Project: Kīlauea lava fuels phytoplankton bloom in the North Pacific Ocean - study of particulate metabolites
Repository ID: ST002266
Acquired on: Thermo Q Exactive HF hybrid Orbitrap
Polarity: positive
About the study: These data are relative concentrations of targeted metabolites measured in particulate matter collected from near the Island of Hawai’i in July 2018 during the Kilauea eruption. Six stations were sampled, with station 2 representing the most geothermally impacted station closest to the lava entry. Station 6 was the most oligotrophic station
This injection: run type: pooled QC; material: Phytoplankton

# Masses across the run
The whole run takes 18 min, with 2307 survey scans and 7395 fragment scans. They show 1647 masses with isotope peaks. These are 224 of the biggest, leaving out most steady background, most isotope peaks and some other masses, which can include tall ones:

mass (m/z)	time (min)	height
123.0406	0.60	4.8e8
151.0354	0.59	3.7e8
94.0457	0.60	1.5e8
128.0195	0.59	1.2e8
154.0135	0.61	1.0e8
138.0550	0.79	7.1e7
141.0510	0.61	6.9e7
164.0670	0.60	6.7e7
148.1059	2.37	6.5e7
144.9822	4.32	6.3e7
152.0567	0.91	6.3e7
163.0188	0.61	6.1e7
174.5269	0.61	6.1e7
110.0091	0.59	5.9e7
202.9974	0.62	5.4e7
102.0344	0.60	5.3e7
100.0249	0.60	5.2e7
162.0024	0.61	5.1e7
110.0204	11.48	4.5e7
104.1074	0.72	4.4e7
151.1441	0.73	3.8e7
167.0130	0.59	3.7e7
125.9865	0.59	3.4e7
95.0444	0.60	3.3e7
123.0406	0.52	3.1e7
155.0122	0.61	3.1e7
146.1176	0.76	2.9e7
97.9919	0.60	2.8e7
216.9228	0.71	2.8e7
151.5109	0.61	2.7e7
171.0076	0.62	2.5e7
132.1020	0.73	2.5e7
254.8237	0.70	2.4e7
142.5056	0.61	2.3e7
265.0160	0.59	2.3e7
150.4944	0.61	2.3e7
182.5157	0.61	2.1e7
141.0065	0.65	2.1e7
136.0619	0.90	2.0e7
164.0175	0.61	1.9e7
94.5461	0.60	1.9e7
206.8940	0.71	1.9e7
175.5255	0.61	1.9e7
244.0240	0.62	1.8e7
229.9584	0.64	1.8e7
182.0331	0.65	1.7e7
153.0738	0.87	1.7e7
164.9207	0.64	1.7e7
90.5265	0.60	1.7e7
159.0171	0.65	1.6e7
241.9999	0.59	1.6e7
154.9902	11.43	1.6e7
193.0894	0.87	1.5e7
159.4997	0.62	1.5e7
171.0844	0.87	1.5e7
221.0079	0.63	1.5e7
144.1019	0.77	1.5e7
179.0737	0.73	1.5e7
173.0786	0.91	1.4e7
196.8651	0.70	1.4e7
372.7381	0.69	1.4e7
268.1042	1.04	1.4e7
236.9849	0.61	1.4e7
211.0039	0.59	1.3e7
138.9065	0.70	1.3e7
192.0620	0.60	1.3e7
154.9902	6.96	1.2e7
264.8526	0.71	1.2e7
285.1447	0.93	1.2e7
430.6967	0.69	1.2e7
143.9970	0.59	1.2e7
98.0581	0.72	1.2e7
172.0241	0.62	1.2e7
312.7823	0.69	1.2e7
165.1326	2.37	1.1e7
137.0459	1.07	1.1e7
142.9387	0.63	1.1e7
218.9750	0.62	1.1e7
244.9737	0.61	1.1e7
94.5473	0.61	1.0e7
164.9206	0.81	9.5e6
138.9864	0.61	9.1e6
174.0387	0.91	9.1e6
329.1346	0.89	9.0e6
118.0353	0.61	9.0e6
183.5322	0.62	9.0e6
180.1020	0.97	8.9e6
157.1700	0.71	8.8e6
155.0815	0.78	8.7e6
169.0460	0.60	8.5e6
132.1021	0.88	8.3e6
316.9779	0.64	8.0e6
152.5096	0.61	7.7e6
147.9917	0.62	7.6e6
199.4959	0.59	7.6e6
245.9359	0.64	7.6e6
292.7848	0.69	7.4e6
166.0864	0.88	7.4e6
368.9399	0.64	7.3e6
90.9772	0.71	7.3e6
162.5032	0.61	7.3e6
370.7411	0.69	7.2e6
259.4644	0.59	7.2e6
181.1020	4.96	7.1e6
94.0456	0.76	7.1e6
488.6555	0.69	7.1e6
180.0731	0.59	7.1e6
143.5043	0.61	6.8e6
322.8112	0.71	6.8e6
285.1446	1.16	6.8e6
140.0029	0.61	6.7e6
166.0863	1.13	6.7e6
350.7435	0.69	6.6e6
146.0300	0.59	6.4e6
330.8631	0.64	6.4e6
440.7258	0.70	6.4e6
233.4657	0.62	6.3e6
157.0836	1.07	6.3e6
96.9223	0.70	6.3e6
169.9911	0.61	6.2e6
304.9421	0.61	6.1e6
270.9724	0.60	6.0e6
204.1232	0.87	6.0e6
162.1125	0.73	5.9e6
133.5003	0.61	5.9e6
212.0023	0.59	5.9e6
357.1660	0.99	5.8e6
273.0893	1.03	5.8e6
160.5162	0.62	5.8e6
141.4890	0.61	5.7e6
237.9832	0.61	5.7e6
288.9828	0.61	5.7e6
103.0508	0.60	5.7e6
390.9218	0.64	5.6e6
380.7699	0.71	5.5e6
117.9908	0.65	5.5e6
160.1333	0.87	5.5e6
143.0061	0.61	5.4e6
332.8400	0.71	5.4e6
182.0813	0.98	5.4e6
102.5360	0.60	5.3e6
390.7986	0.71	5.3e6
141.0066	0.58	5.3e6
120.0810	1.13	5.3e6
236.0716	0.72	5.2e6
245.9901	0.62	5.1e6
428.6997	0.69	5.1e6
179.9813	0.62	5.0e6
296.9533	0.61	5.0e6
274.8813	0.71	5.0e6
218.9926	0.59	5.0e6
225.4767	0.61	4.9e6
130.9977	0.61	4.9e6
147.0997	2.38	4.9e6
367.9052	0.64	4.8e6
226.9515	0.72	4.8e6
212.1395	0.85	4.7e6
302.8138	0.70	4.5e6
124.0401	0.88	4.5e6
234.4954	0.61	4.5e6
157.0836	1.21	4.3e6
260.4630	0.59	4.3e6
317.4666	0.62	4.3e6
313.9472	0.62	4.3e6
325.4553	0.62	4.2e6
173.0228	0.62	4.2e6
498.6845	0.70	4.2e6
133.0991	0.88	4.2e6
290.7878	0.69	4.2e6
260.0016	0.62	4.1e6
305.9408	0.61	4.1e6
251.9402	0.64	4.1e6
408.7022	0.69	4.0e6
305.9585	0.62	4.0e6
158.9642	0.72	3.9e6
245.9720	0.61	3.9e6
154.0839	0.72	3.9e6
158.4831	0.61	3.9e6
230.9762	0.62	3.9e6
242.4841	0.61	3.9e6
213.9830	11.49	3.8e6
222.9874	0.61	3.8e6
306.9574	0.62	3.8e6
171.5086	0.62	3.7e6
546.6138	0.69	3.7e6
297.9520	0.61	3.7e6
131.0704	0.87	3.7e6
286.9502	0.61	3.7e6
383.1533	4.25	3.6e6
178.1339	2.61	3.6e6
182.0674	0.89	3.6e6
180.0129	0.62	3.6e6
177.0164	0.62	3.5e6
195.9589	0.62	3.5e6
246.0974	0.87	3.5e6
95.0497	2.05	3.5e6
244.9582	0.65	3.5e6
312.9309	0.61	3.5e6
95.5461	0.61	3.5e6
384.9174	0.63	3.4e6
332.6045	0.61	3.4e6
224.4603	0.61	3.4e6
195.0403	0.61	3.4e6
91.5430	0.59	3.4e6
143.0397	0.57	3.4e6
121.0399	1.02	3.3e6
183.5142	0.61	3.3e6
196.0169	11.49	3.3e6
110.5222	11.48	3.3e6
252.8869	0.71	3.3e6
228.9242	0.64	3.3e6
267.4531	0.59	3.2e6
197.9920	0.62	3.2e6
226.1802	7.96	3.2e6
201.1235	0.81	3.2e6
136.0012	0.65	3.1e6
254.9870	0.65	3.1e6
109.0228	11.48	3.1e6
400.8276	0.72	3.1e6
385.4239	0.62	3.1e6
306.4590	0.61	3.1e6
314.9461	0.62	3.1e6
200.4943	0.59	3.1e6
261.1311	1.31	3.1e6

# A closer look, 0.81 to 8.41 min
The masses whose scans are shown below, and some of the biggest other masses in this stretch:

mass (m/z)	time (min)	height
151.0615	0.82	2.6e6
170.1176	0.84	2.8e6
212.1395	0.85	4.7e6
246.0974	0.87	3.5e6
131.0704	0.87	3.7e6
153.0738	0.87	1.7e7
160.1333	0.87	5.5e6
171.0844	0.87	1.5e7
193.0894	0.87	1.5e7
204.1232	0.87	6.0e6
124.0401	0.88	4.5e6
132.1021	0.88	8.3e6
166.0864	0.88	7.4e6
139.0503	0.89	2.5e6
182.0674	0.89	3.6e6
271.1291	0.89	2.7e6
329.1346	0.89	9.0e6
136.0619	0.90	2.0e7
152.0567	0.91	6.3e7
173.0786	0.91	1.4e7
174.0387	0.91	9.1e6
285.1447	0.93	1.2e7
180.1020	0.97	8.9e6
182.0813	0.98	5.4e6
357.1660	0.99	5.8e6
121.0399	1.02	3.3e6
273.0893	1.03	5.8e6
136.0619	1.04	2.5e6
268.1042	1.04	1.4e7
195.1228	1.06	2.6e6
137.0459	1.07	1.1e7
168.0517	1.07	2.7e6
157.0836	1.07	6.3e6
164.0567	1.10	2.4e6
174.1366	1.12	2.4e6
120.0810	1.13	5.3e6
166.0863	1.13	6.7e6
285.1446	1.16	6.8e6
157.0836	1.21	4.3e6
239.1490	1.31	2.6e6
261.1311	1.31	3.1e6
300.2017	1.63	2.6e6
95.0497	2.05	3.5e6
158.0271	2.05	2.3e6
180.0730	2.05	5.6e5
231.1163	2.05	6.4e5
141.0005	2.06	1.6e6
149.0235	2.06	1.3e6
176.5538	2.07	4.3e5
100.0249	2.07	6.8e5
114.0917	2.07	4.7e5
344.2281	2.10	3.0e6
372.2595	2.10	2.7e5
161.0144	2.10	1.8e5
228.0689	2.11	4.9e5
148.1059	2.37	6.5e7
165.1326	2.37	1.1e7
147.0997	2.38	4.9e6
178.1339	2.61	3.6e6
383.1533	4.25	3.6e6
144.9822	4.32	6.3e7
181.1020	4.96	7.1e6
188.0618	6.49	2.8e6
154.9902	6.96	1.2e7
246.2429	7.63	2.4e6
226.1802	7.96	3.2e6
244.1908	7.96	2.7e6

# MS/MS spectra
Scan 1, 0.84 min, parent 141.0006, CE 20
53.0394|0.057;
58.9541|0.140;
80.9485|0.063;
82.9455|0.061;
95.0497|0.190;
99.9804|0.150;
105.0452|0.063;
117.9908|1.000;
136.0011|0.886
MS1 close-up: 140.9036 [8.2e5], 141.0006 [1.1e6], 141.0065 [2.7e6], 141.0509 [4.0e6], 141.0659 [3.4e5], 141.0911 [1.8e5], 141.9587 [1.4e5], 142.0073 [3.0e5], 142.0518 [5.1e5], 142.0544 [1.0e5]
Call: The ion is C6H5O2S+. Much of the strong signal is not assigned to this ion. The spectrum may be mixed.

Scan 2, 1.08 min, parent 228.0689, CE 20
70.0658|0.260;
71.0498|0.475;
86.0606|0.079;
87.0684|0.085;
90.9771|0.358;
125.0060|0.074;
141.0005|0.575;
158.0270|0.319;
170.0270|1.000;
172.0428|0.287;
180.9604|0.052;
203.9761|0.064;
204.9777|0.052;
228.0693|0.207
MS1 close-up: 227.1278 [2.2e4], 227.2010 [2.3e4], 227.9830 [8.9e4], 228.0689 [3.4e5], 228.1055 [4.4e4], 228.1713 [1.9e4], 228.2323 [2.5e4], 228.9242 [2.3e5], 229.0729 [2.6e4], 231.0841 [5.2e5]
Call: Likely formula C10H13NO3S ([M+H]+, ion C10H14NO3S+). Likely class: Benzene and substituted derivatives.
Candidates for C10H13NO3S [M+H]+, with the chance of each:
36% N-(3-oxobutyl)benzenesulfonamide, CC(=O)CCNS(=O)(=O)c1ccccc1
6% N-(4-oxobutyl)benzenesulfonamide, O=CCCCNS(=O)(=O)c1ccccc1
58% something else
Peak assignments:
228.0693: C10H14NO3S+ precursor
172.0428: C7H10NO2S+ (C3H4O lost)
170.0270: C7H8NO2S+ (C3H6O lost)
158.0270: C6H8NO2S+ (C4H6O lost)
141.0005: C6H5O2S+ (C4H9NO lost)
125.0060: C6H5OS+ (C4H9NO2 lost)
86.0606: C4H8NO+ (C6H6O2S lost)
71.0498: C4H7O+ (C6H7NO2S lost)
70.0658: C4H8N+ (C6H6O3S lost)

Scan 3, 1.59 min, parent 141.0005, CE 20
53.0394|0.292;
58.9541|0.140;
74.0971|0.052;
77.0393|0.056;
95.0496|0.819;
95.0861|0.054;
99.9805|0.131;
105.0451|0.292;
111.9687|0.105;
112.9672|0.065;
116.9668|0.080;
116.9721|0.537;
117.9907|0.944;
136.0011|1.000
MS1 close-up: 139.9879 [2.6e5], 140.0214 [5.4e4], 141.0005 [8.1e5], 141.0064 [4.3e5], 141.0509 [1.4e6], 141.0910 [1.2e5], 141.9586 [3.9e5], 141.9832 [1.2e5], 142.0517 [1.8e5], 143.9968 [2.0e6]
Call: The ion is C6H5O2S+. May be an in-source fragment. Much of the strong signal is not assigned to this ion. The spectrum may be mixed.

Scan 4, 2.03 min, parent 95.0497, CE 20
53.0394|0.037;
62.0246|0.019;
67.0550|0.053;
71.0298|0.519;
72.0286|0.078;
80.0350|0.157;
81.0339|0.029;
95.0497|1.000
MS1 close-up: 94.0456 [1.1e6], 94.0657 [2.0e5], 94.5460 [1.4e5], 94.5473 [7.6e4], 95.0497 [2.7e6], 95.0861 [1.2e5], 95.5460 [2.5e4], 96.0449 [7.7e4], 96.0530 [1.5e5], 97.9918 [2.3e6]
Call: Precursor loses CO to 67.0550.

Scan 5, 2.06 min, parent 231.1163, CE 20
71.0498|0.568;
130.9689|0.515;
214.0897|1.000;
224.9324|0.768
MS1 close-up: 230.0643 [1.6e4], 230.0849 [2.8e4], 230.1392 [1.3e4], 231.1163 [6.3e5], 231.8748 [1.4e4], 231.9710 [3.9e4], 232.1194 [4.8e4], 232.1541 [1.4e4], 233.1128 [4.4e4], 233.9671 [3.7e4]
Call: Tentative composition C10H19N2O2S+.
Peak assignments:
214.0897: C10H16NO2S+ (NH3 lost)
71.0498: C4H7O+ (C6H12N2OS lost)

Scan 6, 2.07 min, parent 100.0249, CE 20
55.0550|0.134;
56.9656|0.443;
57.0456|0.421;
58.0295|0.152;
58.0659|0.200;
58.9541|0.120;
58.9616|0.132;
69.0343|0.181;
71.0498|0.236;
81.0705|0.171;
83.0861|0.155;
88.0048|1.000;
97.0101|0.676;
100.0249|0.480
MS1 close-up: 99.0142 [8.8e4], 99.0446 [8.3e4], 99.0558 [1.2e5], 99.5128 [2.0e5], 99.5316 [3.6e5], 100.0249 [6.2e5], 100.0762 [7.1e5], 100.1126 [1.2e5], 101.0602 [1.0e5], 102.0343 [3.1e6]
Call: No confident match or formula. The spectrum may be mixed.

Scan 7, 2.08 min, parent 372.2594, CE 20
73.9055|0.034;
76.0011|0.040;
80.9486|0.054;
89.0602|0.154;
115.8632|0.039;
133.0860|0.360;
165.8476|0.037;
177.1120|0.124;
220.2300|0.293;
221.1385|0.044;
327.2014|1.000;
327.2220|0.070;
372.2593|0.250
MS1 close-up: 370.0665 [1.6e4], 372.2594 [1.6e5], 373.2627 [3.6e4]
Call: Tentative composition C16H38NO8+. Likely class: Organooxygen compounds.
Candidates for C16H34O8 [M+NH4]+, with the chance of each:
48% CCOCCOCCOCCOCCOCCOCCOCCO
52% something else
Peak assignments:
372.2593: C16H38NO8+ precursor
327.2014: C14H31O8+ (C2H7N lost)
177.1120: C8H17O4+
133.0860: C6H13O3+
89.0602: C4H9O2+

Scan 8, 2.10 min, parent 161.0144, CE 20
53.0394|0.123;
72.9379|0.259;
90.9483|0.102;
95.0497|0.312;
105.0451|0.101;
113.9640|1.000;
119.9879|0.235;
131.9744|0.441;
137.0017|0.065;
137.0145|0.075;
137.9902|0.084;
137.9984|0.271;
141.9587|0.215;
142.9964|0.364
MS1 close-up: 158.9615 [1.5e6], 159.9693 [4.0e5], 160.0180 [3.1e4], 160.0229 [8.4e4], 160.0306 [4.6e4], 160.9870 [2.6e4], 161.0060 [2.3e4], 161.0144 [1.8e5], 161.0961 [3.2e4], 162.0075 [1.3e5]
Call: Likely chromium adduct ion: CrC3H11NO3+.

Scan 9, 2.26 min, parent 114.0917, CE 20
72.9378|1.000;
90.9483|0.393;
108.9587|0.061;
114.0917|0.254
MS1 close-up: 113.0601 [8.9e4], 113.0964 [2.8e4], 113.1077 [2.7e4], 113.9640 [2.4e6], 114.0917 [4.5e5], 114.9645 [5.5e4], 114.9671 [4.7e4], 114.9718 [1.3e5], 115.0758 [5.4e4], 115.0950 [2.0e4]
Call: Tentative composition C6H12NO+. Much of the strong signal is not assigned to this ion. The spectrum may be mixed.

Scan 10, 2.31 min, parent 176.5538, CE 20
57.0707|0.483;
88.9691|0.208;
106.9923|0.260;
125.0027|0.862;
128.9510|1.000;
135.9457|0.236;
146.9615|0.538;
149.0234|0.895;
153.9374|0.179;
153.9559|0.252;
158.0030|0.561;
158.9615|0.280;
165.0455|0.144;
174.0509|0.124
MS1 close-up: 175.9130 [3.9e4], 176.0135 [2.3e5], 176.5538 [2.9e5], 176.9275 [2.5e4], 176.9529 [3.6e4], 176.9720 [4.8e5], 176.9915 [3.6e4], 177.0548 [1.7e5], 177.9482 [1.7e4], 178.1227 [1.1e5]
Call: Reads as inorganic or metal-containing ion. A better scan would help confirm this. The spectrum may be mixed.

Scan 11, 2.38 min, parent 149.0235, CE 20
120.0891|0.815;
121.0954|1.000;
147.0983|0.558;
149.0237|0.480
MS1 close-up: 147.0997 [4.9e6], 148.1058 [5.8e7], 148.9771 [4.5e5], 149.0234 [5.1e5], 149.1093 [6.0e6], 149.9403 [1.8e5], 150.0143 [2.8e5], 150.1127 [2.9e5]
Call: Tentative composition C8H5O3+. A better scan would help confirm this. The spectrum may be mixed.

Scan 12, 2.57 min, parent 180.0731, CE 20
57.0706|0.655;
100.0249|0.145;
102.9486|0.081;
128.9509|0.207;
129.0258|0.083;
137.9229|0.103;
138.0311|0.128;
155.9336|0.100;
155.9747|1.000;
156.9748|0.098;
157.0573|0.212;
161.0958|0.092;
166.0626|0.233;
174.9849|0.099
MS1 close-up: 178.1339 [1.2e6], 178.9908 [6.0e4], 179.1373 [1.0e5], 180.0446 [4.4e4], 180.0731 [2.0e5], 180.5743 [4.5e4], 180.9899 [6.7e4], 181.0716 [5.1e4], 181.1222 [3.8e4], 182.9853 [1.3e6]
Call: Unassigned.

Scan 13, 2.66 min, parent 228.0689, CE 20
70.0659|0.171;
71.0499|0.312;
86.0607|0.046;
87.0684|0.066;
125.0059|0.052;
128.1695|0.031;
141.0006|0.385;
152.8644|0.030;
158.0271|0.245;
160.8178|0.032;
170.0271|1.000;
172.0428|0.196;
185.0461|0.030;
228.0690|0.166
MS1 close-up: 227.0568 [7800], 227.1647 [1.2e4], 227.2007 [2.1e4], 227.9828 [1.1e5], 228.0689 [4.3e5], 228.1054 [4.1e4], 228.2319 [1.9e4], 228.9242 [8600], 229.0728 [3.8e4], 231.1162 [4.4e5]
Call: Likely formula C10H13NO3S ([M+H]+, ion C10H14NO3S+). Likely class: Benzene and substituted derivatives.
Candidates for C10H13NO3S [M+H]+, with the chance of each:
36% N-(3-oxobutyl)benzenesulfonamide, CC(=O)CCNS(=O)(=O)c1ccccc1
6% N-(4-oxobutyl)benzenesulfonamide, O=CCCCNS(=O)(=O)c1ccccc1
58% something else
Peak assignments:
228.0690: C10H14NO3S+ precursor
172.0428: C7H10NO2S+ (C3H4O lost)
170.0271: C7H8NO2S+ (C3H6O lost)
158.0271: C6H8NO2S+ (C4H6O lost)
141.0006: C6H5O2S+ (C4H9NO lost)
125.0059: C6H5OS+ (C4H9NO2 lost)
86.0607: C4H8NO+ (C6H6O2S lost)
71.0499: C4H7O+ (C6H7NO2S lost)
70.0659: C4H8N+ (C6H6O3S lost)

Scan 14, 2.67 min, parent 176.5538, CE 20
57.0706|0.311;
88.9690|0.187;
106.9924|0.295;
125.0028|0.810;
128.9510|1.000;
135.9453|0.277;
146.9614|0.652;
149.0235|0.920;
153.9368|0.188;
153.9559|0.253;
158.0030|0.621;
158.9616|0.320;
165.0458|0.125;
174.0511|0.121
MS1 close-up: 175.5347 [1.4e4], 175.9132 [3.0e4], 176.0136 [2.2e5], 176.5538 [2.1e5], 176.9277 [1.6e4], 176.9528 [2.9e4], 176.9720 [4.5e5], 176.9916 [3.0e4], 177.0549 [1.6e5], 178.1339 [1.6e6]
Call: Reads as inorganic or metal-containing ion. A better scan would help confirm this. The spectrum may be mixed.

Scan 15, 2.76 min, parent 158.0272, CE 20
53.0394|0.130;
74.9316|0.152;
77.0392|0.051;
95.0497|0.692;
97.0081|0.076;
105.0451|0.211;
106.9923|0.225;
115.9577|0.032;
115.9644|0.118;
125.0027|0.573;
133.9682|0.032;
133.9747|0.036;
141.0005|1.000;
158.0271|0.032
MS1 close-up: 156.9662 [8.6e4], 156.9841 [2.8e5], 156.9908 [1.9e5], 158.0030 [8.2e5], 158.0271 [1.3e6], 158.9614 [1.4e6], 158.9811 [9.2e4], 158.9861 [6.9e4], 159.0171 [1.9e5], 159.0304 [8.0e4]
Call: The ion is C6H8NO2S+. Likely class: Benzene and substituted derivatives.
Peak assignments:
158.0271: C6H8NO2S+ precursor
141.0005: C6H5O2S+ (NH3 lost)
95.0497: C6H7O+ (HNOS lost)
77.0392: C6H5+ (H3NO2S lost)
53.0394: C4H5+ (C2H3NO2S lost)

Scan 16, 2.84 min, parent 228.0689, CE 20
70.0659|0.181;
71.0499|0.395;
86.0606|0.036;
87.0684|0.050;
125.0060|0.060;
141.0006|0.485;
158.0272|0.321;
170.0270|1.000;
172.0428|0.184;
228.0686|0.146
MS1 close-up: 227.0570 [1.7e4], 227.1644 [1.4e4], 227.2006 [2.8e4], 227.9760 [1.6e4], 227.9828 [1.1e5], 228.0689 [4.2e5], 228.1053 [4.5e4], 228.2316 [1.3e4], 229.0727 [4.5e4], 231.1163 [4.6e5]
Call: Likely formula C10H13NO3S ([M+H]+, ion C10H14NO3S+). Likely class: Benzene and substituted derivatives.
Candidates for C10H13NO3S [M+H]+, with the chance of each:
36% N-(3-oxobutyl)benzenesulfonamide, CC(=O)CCNS(=O)(=O)c1ccccc1
6% N-(4-oxobutyl)benzenesulfonamide, O=CCCCNS(=O)(=O)c1ccccc1
58% something else
Peak assignments:
228.0686: C10H14NO3S+ precursor
172.0428: C7H10NO2S+ (C3H4O lost)
170.0270: C7H8NO2S+ (C3H6O lost)
158.0272: C6H8NO2S+ (C4H6O lost)
141.0006: C6H5O2S+ (C4H9NO lost)
125.0060: C6H5OS+ (C4H9NO2 lost)
71.0499: C4H7O+ (C6H7NO2S lost)
70.0659: C4H8N+ (C6H6O3S lost)

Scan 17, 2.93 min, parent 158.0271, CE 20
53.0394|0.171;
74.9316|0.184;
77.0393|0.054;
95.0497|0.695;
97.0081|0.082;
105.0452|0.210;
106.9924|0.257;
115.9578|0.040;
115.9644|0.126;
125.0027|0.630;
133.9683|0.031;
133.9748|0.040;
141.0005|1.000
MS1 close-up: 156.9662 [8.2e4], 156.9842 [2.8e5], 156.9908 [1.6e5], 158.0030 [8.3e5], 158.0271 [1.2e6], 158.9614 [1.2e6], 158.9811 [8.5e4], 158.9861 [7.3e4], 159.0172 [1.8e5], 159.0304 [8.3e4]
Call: The ion is C6H8NO2S+. Likely class: Benzene and substituted derivatives.
Peak assignments:
141.0005: C6H5O2S+ (NH3 lost)
95.0497: C6H7O+ (HNOS lost)
77.0393: C6H5+ (H3NO2S lost)
53.0394: C4H5+ (C2H3NO2S lost)

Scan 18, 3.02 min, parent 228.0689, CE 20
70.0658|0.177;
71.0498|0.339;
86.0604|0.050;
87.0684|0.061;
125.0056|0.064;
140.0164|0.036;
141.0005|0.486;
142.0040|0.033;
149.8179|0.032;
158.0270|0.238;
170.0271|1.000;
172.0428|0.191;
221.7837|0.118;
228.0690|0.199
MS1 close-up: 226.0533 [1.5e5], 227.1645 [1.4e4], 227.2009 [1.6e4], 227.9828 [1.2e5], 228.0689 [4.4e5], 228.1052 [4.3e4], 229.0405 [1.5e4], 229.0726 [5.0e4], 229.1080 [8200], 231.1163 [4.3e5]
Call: Likely formula C10H13NO3S ([M+H]+, ion C10H14NO3S+). Likely class: Benzene and substituted derivatives.
Candidates for C10H13NO3S [M+H]+, with the chance of each:
36% N-(3-oxobutyl)benzenesulfonamide, CC(=O)CCNS(=O)(=O)c1ccccc1
6% N-(4-oxobutyl)benzenesulfonamide, O=CCCCNS(=O)(=O)c1ccccc1
58% something else
Peak assignments:
228.0690: C10H14NO3S+ precursor
172.0428: C7H10NO2S+ (C3H4O lost)
170.0271: C7H8NO2S+ (C3H6O lost)
158.0270: C6H8NO2S+ (C4H6O lost)
141.0005: C6H5O2S+ (C4H9NO lost)
125.0056: C6H5OS+ (C4H9NO2 lost)
86.0604: C4H8NO+ (C6H6O2S lost)
71.0498: C4H7O+ (C6H7NO2S lost)
70.0658: C4H8N+ (C6H6O3S lost)

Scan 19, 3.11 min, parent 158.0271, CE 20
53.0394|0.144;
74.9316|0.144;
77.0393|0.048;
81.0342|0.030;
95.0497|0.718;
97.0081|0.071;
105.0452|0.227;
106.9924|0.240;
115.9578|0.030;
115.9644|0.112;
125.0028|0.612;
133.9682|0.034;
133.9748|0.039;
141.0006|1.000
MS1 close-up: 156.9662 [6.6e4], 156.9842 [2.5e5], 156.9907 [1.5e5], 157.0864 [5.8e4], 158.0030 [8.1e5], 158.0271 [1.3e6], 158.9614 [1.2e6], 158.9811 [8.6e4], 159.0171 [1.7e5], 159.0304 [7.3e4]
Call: The ion is C6H8NO2S+. Likely class: Benzene and substituted derivatives.
Peak assignments:
141.0006: C6H5O2S+ (NH3 lost)
95.0497: C6H7O+ (HNOS lost)
77.0393: C6H5+ (H3NO2S lost)
53.0394: C4H5+ (C2H3NO2S lost)

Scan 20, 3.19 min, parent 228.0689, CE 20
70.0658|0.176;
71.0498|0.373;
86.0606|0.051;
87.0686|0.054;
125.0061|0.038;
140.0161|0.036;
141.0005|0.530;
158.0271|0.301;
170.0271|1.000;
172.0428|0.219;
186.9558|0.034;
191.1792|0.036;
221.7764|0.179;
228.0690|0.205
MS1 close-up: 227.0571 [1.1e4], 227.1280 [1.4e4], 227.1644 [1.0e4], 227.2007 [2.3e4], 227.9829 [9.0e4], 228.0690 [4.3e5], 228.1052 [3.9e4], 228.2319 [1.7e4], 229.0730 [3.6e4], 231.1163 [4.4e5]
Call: Likely formula C10H13NO3S ([M+H]+, ion C10H14NO3S+). Likely class: Benzene and substituted derivatives.
Candidates for C10H13NO3S [M+H]+, with the chance of each:
36% N-(3-oxobutyl)benzenesulfonamide, CC(=O)CCNS(=O)(=O)c1ccccc1
6% N-(4-oxobutyl)benzenesulfonamide, O=CCCCNS(=O)(=O)c1ccccc1
58% something else
Peak assignments:
228.0690: C10H14NO3S+ precursor
172.0428: C7H10NO2S+ (C3H4O lost)
170.0271: C7H8NO2S+ (C3H6O lost)
158.0271: C6H8NO2S+ (C4H6O lost)
141.0005: C6H5O2S+ (C4H9NO lost)
86.0606: C4H8NO+ (C6H6O2S lost)
71.0498: C4H7O+ (C6H7NO2S lost)
70.0658: C4H8N+ (C6H6O3S lost)

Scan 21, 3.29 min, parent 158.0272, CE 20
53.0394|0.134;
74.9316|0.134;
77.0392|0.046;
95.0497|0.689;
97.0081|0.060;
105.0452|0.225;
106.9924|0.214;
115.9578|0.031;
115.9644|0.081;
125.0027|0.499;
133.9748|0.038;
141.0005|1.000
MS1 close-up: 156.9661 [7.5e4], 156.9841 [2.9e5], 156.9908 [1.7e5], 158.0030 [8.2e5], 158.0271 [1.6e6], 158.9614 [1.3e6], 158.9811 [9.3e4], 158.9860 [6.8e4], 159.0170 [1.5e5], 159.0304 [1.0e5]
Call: The ion is C6H8NO2S+. Likely class: Benzene and substituted derivatives.
Peak assignments:
141.0005: C6H5O2S+ (NH3 lost)
95.0497: C6H7O+ (HNOS lost)
77.0392: C6H5+ (H3NO2S lost)
53.0394: C4H5+ (C2H3NO2S lost)

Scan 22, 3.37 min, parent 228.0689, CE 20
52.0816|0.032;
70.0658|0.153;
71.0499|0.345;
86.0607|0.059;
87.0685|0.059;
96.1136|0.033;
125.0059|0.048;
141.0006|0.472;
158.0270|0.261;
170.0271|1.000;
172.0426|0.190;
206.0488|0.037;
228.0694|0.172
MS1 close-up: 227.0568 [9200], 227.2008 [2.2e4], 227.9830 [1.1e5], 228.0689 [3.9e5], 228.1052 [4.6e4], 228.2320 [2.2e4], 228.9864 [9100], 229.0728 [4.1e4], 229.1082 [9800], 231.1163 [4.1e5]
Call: Likely formula C10H13NO3S ([M+H]+, ion C10H14NO3S+). Likely class: Benzene and substituted derivatives.
Candidates for C10H13NO3S [M+H]+, with the chance of each:
36% N-(3-oxobutyl)benzenesulfonamide, CC(=O)CCNS(=O)(=O)c1ccccc1
6% N-(4-oxobutyl)benzenesulfonamide, O=CCCCNS(=O)(=O)c1ccccc1
58% something else
Peak assignments:
228.0694: C10H14NO3S+ precursor
172.0426: C7H10NO2S+ (C3H4O lost)
170.0271: C7H8NO2S+ (C3H6O lost)
158.0270: C6H8NO2S+ (C4H6O lost)
141.0006: C6H5O2S+ (C4H9NO lost)
125.0059: C6H5OS+ (C4H9NO2 lost)
86.0607: C4H8NO+ (C6H6O2S lost)
71.0499: C4H7O+ (C6H7NO2S lost)
70.0658: C4H8N+ (C6H6O3S lost)

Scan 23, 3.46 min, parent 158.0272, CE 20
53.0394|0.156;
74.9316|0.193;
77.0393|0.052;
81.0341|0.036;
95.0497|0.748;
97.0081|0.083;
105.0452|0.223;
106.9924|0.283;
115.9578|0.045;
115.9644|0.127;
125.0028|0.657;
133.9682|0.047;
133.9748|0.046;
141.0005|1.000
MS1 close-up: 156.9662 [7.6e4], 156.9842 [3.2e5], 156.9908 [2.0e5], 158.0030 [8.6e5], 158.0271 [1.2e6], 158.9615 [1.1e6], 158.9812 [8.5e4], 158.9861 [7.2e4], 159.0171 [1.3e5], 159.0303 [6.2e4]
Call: The ion is C6H8NO2S+. Likely class: Benzene and substituted derivatives.
Peak assignments:
141.0005: C6H5O2S+ (NH3 lost)
95.0497: C6H7O+ (HNOS lost)
77.0393: C6H5+ (H3NO2S lost)
53.0394: C4H5+ (C2H3NO2S lost)

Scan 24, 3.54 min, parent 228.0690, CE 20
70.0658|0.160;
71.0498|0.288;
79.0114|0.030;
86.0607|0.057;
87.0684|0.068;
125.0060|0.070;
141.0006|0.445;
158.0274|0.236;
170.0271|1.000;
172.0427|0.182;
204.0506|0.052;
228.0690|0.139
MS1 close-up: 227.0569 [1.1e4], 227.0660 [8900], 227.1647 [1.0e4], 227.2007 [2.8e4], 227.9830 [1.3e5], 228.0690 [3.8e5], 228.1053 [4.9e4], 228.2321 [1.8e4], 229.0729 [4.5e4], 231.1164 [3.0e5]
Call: Likely formula C10H13NO3S ([M+H]+, ion C10H14NO3S+). Likely class: Benzene and substituted derivatives.
Candidates for C10H13NO3S [M+H]+, with the chance of each:
36% N-(3-oxobutyl)benzenesulfonamide, CC(=O)CCNS(=O)(=O)c1ccccc1
6% N-(4-oxobutyl)benzenesulfonamide, O=CCCCNS(=O)(=O)c1ccccc1
58% something else
Peak assignments:
228.0690: C10H14NO3S+ precursor
172.0427: C7H10NO2S+ (C3H4O lost)
170.0271: C7H8NO2S+ (C3H6O lost)
158.0274: C6H8NO2S+ (C4H6O lost)
141.0006: C6H5O2S+ (C4H9NO lost)
125.0060: C6H5OS+ (C4H9NO2 lost)
86.0607: C4H8NO+ (C6H6O2S lost)
71.0498: C4H7O+ (C6H7NO2S lost)
70.0658: C4H8N+ (C6H6O3S lost)

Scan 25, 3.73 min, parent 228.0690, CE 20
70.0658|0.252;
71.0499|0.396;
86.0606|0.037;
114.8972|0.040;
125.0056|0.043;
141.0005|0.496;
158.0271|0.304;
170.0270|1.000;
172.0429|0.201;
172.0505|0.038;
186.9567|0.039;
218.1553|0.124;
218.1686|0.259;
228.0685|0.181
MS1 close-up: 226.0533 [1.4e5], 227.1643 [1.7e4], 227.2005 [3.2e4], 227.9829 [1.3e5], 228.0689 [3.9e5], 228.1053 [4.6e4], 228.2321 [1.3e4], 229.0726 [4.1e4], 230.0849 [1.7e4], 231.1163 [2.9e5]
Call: Likely formula C10H13NO3S ([M+H]+, ion C10H14NO3S+). Likely class: Benzene and substituted derivatives.
Candidates for C10H13NO3S [M+H]+, with the chance of each:
36% N-(3-oxobutyl)benzenesulfonamide, CC(=O)CCNS(=O)(=O)c1ccccc1
6% N-(4-oxobutyl)benzenesulfonamide, O=CCCCNS(=O)(=O)c1ccccc1
58% something else
Peak assignments:
228.0685: C10H14NO3S+ precursor
172.0429: C7H10NO2S+ (C3H4O lost)
170.0270: C7H8NO2S+ (C3H6O lost)
158.0271: C6H8NO2S+ (C4H6O lost)
141.0005: C6H5O2S+ (C4H9NO lost)
125.0056: C6H5OS+ (C4H9NO2 lost)
71.0499: C4H7O+ (C6H7NO2S lost)
70.0658: C4H8N+ (C6H6O3S lost)

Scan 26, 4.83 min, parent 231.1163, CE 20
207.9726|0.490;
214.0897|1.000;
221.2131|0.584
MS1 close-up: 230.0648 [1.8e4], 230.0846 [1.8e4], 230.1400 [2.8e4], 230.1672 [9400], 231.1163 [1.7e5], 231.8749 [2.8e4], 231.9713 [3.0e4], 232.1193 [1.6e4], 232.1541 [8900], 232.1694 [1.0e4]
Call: Tentative composition C10H19N2O2S+.

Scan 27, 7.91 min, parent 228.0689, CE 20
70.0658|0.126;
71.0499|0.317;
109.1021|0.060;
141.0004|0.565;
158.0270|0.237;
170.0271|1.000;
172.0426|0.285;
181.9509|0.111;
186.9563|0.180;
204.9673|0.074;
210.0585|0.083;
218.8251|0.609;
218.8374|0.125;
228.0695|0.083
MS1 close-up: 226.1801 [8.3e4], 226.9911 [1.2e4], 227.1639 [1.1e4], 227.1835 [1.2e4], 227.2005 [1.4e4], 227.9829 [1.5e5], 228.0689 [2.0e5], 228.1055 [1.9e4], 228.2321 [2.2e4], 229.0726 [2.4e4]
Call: Likely formula C10H13NO3S ([M+H]+, ion C10H14NO3S+). Likely class: Benzene and substituted derivatives.
Candidates for C10H13NO3S [M+H]+, with the chance of each:
36% N-(3-oxobutyl)benzenesulfonamide, CC(=O)CCNS(=O)(=O)c1ccccc1
6% N-(4-oxobutyl)benzenesulfonamide, O=CCCCNS(=O)(=O)c1ccccc1
58% something else
Peak assignments:
228.0695: C10H14NO3S+ precursor
210.0585: C10H12NO2S+ (H2O lost)
172.0426: C7H10NO2S+ (C3H4O lost)
170.0271: C7H8NO2S+ (C3H6O lost)
158.0270: C6H8NO2S+ (C4H6O lost)
141.0004: C6H5O2S+ (C4H9NO lost)
109.1021: C8H13+ (C2HNO3S lost)
71.0499: C4H7O+ (C6H7NO2S lost)
70.0658: C4H8N+ (C6H6O3S lost)

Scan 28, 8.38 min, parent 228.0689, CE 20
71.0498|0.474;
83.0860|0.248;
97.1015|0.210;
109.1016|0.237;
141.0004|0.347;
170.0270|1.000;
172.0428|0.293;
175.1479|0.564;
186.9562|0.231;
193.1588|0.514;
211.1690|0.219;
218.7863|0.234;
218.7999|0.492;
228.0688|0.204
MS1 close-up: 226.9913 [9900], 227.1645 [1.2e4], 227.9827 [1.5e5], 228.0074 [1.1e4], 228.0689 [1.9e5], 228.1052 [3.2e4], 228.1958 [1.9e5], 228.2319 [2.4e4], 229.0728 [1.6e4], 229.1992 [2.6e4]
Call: Tentative composition C10H14NO3S+. Another ion of the same compound would help confirm this. The spectrum may be mixed.
Peak assignments:
228.0688: C10H14NO3S+ precursor
172.0428: C7H10NO2S+ (C3H4O lost)
170.0270: C7H8NO2S+ (C3H6O lost)
141.0004: C6H5O2S+ (C4H9NO lost)
109.1016: C8H13+ (C2HNO3S lost)
97.1015: C7H13+ (C3HNO3S lost)
83.0860: C6H11+ (C4H3NO3S lost)
71.0498: C4H7O+ (C6H7NO2S lost)

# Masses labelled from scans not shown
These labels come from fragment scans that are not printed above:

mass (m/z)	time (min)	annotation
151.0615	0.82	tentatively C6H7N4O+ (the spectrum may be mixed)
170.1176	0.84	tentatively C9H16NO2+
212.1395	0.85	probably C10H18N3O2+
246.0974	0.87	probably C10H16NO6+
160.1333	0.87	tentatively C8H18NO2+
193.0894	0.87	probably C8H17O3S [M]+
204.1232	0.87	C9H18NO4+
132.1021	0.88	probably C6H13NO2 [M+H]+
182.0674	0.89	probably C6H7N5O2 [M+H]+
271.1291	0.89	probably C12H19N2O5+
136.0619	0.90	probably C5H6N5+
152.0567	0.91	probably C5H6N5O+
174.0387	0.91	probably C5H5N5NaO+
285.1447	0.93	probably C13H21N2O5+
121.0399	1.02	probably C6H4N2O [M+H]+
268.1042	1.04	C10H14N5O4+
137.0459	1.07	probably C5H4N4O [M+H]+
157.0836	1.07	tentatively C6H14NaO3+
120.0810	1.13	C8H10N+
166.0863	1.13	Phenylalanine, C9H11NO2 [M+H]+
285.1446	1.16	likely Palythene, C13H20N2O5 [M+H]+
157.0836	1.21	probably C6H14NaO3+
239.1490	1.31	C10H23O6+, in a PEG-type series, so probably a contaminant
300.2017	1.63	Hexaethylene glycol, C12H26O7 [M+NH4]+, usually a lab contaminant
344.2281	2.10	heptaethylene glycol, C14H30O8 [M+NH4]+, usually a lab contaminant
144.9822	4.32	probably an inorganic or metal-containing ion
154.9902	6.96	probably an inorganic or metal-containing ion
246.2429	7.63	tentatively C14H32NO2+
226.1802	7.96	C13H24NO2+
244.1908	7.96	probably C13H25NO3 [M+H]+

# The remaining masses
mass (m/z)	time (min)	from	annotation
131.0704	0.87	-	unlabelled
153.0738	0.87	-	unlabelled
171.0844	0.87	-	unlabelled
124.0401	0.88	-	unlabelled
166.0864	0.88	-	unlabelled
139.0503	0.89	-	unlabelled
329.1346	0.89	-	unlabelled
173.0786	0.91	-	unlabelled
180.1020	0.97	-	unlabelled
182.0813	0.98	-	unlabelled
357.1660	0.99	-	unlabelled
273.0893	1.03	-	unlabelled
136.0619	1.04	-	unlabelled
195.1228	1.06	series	likely an ethoxylated polymer, one of a series with steps of C2H4O
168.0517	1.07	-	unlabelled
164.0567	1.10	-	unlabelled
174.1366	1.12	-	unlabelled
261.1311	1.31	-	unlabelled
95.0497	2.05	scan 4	unlabelled
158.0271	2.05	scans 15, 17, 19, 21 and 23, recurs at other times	C6H8NO2S+ (perhaps background, or a peak's tail)
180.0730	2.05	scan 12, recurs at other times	unlabelled (perhaps background, or a peak's tail)
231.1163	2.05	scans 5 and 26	tentatively C10H19N2O2S+
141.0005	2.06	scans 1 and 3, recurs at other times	probably C6H5O2S+ (the spectrum may be mixed) (perhaps background, or a peak's tail)
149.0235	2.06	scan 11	tentatively C8H5O3+ (the spectrum may be mixed)
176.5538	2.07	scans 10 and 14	probably an inorganic or metal-containing ion
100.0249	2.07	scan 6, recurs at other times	unlabelled (perhaps background, or a peak's tail)
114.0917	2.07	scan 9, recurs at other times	tentatively C6H12NO+ (the spectrum may be mixed) (perhaps background, or a peak's tail)
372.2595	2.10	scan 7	tentatively C16H38NO8+
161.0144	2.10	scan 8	probably a chromium adduct ion
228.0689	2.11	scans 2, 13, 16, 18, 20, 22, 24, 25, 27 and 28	probably C10H13NO3S [M+H]+
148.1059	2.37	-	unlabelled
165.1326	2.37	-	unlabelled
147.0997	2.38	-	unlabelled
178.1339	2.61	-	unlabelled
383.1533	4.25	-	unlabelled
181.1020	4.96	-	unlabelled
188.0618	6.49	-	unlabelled